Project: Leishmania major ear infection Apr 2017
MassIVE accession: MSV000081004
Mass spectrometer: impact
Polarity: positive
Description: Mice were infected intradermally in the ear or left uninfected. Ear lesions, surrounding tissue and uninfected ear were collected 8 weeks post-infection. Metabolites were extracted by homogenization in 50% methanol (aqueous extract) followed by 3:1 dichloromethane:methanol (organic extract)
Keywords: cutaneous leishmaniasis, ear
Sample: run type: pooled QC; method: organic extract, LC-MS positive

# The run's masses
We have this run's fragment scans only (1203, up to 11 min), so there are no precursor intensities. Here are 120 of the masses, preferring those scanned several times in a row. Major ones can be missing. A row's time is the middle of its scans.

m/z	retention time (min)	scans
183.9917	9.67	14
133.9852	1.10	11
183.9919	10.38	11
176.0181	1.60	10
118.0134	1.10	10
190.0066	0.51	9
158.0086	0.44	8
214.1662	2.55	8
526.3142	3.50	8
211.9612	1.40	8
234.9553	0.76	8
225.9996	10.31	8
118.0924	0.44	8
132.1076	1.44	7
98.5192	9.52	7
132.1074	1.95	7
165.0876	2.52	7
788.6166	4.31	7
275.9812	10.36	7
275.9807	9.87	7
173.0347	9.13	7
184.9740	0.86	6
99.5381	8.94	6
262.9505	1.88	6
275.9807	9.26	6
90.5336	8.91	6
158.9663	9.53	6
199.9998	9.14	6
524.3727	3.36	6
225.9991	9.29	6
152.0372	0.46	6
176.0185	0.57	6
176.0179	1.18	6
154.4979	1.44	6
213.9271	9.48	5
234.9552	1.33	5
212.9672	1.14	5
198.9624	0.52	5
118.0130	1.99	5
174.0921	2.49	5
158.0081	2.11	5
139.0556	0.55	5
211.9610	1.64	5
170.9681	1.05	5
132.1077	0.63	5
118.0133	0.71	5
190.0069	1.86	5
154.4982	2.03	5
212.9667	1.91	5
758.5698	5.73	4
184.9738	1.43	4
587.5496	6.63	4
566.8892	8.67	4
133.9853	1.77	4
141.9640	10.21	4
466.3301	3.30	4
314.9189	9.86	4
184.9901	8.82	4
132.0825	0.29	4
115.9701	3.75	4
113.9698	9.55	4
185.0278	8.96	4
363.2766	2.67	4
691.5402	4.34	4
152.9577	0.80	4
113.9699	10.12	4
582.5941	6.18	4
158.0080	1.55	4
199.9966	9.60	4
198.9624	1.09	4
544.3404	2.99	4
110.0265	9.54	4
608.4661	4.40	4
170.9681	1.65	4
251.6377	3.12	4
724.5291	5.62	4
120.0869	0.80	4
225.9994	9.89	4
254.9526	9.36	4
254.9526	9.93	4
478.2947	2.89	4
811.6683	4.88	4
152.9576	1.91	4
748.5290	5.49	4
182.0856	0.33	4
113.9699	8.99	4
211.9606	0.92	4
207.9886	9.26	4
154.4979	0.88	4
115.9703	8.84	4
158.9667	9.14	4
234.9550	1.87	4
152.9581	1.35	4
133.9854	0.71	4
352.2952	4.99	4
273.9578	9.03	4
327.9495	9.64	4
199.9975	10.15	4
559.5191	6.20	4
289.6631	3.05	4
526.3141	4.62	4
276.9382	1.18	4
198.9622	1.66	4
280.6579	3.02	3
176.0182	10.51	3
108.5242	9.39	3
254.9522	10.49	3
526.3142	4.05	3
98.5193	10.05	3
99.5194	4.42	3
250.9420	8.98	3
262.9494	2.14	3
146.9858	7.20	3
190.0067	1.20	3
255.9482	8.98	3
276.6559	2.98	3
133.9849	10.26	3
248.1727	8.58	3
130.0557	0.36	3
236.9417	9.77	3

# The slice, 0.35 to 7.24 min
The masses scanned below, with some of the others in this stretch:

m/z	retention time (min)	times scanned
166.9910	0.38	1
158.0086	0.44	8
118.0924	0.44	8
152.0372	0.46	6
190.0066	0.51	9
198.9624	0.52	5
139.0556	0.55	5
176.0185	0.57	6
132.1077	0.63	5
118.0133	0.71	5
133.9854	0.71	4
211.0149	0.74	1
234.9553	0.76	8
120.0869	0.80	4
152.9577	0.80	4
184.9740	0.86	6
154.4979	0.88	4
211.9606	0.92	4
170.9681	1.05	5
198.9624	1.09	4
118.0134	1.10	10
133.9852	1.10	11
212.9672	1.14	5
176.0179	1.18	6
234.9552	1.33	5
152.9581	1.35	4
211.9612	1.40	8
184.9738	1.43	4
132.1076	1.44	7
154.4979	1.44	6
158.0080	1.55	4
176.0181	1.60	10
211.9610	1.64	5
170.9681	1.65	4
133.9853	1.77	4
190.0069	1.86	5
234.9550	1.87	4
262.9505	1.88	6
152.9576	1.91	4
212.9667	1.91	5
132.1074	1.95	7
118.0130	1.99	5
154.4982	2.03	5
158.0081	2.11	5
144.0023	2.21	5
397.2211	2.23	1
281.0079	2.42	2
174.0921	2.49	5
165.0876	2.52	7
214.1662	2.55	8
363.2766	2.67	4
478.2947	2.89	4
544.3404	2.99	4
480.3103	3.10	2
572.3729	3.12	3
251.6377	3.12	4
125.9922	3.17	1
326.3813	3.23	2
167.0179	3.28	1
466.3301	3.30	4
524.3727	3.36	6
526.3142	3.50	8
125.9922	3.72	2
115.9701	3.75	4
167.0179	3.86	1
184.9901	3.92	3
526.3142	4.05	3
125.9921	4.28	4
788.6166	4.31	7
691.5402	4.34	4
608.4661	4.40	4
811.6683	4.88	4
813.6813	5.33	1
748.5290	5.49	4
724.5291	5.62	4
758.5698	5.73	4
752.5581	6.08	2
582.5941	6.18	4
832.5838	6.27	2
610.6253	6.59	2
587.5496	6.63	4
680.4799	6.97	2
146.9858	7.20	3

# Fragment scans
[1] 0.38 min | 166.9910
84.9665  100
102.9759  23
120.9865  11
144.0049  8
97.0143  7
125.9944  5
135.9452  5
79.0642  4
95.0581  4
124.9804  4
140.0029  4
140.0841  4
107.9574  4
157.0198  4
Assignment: Losses from the precursor: CH2O2 to 120.9865, CH2O2 + H2O to 102.9759. Formula: undetermined. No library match.

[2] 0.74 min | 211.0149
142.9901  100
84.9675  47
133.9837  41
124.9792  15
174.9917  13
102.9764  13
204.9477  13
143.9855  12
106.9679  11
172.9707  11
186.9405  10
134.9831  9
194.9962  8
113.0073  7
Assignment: Likely inorganic or metal-containing ion.

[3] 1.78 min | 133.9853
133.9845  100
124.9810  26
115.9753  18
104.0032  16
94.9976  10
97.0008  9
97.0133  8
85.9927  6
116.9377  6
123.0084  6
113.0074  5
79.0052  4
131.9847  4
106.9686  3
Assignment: Likely inorganic or metal-containing ion. A better scan would help confirm this.

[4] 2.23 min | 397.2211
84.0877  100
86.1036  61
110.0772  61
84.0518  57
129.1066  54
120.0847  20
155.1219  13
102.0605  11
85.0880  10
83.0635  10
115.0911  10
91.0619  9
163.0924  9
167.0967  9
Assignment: Formula: undetermined. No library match.

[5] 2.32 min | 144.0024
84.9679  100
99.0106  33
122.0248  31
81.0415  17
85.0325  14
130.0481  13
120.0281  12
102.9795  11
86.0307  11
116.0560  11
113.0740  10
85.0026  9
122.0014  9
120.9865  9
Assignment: Likely inorganic or metal-containing ion. A better scan would help confirm this.

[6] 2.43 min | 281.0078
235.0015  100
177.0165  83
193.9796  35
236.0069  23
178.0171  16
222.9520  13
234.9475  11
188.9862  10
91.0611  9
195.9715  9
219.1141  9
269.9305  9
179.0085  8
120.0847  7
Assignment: Formula candidates: C7H9N2O8S+ 0.40. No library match.

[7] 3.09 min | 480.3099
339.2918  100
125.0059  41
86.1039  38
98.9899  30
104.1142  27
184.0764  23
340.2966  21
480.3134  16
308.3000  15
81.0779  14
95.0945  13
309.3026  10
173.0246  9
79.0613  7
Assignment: Ion formula probably C23H47NO7P+.

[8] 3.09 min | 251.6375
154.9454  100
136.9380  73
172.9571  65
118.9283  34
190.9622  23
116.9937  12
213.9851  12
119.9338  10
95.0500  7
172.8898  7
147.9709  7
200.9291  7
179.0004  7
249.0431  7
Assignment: Likely inorganic or metal-containing ion.

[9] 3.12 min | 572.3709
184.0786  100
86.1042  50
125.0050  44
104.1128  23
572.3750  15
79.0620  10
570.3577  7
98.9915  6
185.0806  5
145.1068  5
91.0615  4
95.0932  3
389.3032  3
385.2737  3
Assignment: Composition C30H55NO7P+; not identified further. Much of the strong signal is not assigned to this ion.

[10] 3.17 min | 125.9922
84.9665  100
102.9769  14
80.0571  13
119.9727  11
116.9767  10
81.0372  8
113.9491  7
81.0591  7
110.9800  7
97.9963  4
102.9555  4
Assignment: Likely inorganic or metal-containing ion. A better scan would help confirm this.

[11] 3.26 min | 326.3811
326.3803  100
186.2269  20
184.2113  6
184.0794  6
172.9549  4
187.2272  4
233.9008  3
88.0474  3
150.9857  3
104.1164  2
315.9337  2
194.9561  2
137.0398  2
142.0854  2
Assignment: Ion formula probably C22H48N+. A better scan would help confirm this.

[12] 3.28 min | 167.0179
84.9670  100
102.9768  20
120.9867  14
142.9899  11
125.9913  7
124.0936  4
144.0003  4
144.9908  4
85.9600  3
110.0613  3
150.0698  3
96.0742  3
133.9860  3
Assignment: Likely inorganic or metal-containing ion.

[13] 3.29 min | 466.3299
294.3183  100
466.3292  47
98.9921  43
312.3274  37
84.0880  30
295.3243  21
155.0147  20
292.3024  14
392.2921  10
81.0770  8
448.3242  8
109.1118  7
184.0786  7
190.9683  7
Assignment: A weak lead: LPE O-18:1, C23H48NO6P, [M+H]+.
Peaks:
  m/z 292.3024 C20H38N+
  m/z 294.3183 C20H40N+
  m/z 312.3274 C20H42NO+
  m/z 392.2921 C20H43NO4P+ loss of C3H6O2
  m/z 448.3242 C23H47NO5P+ loss of H2O
  m/z 466.3292 C23H49NO6P+ precursor

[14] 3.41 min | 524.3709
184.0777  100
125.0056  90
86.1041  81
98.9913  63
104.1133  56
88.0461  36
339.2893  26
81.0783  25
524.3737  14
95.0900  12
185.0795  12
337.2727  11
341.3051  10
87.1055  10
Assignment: Composition C26H55NO7P+; not identified further. Much of the strong signal is not assigned to this ion.

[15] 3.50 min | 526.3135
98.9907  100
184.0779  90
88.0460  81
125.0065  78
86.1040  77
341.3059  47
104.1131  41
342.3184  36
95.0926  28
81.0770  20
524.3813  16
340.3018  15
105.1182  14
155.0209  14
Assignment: Composition C24H49NO9P+; not identified further. A better scan would help confirm this. Much of the strong signal is not assigned to this ion.

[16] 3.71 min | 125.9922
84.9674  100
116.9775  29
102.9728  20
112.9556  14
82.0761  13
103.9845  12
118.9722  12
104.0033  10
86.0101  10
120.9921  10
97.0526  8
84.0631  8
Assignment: Likely inorganic or metal-containing ion.

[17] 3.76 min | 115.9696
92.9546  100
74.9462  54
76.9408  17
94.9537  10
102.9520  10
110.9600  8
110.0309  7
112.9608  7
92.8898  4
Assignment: Likely inorganic or metal-containing ion.

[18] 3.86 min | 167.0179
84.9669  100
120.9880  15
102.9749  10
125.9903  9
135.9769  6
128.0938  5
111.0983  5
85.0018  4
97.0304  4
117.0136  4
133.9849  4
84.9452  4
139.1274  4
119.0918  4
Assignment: Likely inorganic or metal-containing ion.

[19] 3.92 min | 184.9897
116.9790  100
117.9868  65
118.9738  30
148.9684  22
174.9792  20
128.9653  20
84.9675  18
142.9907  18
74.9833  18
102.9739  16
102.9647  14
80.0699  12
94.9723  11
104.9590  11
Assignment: Likely inorganic or metal-containing ion. A better scan would help confirm this.

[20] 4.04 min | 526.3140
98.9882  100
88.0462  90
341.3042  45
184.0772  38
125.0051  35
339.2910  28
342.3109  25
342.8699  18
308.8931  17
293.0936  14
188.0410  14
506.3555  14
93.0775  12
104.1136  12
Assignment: Ion formula probably C24H49NO9P+. Much of the strong signal is not assigned to this ion.

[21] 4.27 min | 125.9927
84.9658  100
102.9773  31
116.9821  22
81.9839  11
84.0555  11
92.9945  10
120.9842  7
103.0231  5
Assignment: Likely inorganic or metal-containing ion. A better scan would help confirm this.

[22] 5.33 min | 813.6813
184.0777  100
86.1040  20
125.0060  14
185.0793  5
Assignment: Ion C47H94N2O6P+, likely [M+H]+ of C47H93N2O6P; structure open.
Peaks:
  m/z 184.0777 C12H10NO+

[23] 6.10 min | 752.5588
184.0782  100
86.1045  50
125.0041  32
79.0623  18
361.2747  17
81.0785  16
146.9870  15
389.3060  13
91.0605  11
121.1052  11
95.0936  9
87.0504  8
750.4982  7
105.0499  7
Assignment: Ion formula probably C43H79NO7P+.
Peaks:
  m/z 184.0782 C12H10NO+
  m/z 361.2747 C23H37O3+
  m/z 389.3060 C25H41O3+

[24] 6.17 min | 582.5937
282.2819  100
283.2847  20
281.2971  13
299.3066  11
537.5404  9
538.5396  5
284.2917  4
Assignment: [M+NH4]+ of C36H72N2O2; probably N-[2-(hexadecanoylamino)ethyl]octadecanamide, CCCCCCCCCCCCCCCCCC(=O)NCCNC(=O)CCCCCCCCCCCCCCC or a near isomer.
Peaks:
  m/z 281.2971 C18H37N2+
  m/z 282.2819 C18H36NO+
  m/z 299.3066 C18H39N2O+
  m/z 537.5404 C34H69N2O2+ loss of C2H7N

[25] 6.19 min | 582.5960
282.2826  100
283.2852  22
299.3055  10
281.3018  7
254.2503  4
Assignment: Ion formula probably C36H76N3O2+.
Candidates for C36H72N2O2 [M+NH4]+, with the chance of each:
  N-[2-(hexadecanoylamino)ethyl]octadecanamide, CCCCCCCCCCCCCCCCCC(=O)NCCNC(=O)CCCCCCCCCCCCCCC (0.48)
  not listed (0.52)
Peaks:
  m/z 282.2826 C18H36NO+
  m/z 299.3055 C18H39N2O+

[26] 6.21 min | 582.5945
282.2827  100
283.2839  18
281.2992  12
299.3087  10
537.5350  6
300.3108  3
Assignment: [M+NH4]+ of C36H72N2O2; probably N-[2-(hexadecanoylamino)ethyl]octadecanamide, CCCCCCCCCCCCCCCCCC(=O)NCCNC(=O)CCCCCCCCCCCCCCC or a near isomer.
Peaks:
  m/z 282.2827 C18H36NO+
  m/z 299.3087 C18H39N2O+
  m/z 537.5350 C34H69N2O2+ loss of C2H7N

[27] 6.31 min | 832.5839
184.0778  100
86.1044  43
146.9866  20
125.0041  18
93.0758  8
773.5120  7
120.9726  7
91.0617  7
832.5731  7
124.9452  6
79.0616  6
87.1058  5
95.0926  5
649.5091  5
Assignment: Ion C48H83NO8P+, likely [M+H]+ of C48H82NO8P; structure open.
Peaks:
  m/z 184.0778 C12H10NO+
  m/z 773.5120 C45H74O8P+ loss of C3H9N

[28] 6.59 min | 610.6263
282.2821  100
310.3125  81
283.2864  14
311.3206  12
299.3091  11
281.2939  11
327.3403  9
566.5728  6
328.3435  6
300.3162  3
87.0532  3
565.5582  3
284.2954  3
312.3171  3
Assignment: Formula candidates: C38H80N3O2+ 0.15. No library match.

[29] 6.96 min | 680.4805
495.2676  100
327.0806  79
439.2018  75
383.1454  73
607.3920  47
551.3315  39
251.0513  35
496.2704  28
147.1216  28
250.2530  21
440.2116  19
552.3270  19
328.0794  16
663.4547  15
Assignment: Ion formula probably C42H67NO4P+.
Peaks:
  m/z 250.2530 C17H32N+
  m/z 383.1454 C22H24O4P+
  m/z 439.2018 C26H32O4P+
  m/z 495.2676 C30H40O4P+
  m/z 551.3315 C34H48O4P+
  m/z 552.3270 C33H47NO4P+
  m/z 607.3920 C38H56O4P+ loss of C4H11N
  m/z 663.4547 C42H64O4P+ loss of NH3

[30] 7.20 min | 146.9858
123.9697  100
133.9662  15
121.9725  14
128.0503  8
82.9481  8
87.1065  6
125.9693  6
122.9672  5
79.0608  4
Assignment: Likely inorganic or metal-containing ion.

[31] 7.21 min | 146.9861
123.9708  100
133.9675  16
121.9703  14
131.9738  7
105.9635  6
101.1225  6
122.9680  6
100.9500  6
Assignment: Likely inorganic or metal-containing ion. A better scan would help confirm this.

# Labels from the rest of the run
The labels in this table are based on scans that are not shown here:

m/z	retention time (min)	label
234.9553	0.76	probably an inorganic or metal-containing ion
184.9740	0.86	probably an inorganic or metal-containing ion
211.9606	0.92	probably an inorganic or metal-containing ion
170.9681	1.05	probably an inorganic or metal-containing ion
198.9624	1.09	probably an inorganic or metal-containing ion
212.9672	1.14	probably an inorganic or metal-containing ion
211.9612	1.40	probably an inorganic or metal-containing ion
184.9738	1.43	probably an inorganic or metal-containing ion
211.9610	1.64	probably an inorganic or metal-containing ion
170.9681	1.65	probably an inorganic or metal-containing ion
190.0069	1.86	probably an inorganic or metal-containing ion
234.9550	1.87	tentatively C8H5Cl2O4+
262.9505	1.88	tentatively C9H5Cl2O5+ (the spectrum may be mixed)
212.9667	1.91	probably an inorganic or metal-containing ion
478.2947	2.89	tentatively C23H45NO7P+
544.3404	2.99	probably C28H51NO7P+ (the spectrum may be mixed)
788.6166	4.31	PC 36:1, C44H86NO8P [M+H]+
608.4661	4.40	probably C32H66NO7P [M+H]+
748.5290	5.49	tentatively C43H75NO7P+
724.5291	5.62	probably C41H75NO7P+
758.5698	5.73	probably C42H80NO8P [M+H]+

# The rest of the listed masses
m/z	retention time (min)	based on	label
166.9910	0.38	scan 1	no label
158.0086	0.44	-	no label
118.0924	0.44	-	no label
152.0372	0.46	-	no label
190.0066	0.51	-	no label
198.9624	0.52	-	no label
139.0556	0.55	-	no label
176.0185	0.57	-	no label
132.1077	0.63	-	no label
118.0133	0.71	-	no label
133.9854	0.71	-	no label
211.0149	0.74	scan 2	probably an inorganic or metal-containing ion
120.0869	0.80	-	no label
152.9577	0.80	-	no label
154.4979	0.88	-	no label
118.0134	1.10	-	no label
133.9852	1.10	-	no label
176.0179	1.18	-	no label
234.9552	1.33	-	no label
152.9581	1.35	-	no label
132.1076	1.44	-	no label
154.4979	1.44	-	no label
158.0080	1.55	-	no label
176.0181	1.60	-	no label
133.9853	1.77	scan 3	probably an inorganic or metal-containing ion
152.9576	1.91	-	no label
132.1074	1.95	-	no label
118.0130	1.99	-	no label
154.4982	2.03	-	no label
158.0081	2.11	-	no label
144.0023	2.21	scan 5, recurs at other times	probably an inorganic or metal-containing ion (perhaps background, or a peak's tail)
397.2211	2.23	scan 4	no label
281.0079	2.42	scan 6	no label
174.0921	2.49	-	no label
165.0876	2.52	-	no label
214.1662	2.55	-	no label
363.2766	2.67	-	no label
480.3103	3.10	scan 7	tentatively C23H47NO7P+
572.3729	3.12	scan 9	probably C30H55NO7P+ (the spectrum may be mixed)
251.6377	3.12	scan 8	probably an inorganic or metal-containing ion
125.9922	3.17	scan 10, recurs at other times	probably an inorganic or metal-containing ion (perhaps background, or a peak's tail)
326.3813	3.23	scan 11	tentatively C22H48N+
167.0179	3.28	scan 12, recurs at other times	probably an inorganic or metal-containing ion (perhaps background, or a peak's tail)
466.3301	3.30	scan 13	tentatively LPE O-18:1, C23H48NO6P [M+H]+
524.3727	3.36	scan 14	probably C26H55NO7P+ (the spectrum may be mixed)
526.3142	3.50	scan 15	probably C24H49NO9P+ (the spectrum may be mixed)
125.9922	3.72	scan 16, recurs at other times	probably an inorganic or metal-containing ion (perhaps background, or a peak's tail)
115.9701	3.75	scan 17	probably an inorganic or metal-containing ion
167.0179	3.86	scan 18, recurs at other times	probably an inorganic or metal-containing ion (perhaps background, or a peak's tail)
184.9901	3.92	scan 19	probably an inorganic or metal-containing ion
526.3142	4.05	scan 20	tentatively C24H49NO9P+ (the spectrum may be mixed)
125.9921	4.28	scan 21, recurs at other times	probably an inorganic or metal-containing ion (perhaps background, or a peak's tail)
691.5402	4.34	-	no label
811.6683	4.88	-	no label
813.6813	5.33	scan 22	probably C47H93N2O6P [M+H]+
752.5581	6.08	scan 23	tentatively C43H79NO7P+
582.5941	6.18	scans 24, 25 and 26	likely N-[2-(hexadecanoylamino)ethyl]octadecanamide or an isomer, C36H72N2O2 [M+NH4]+, usually a lab contaminant
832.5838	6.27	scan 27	probably C48H82NO8P [M+H]+
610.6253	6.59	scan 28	no label
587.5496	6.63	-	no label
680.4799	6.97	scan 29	tentatively C42H67NO4P+
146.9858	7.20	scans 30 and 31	probably an inorganic or metal-containing ion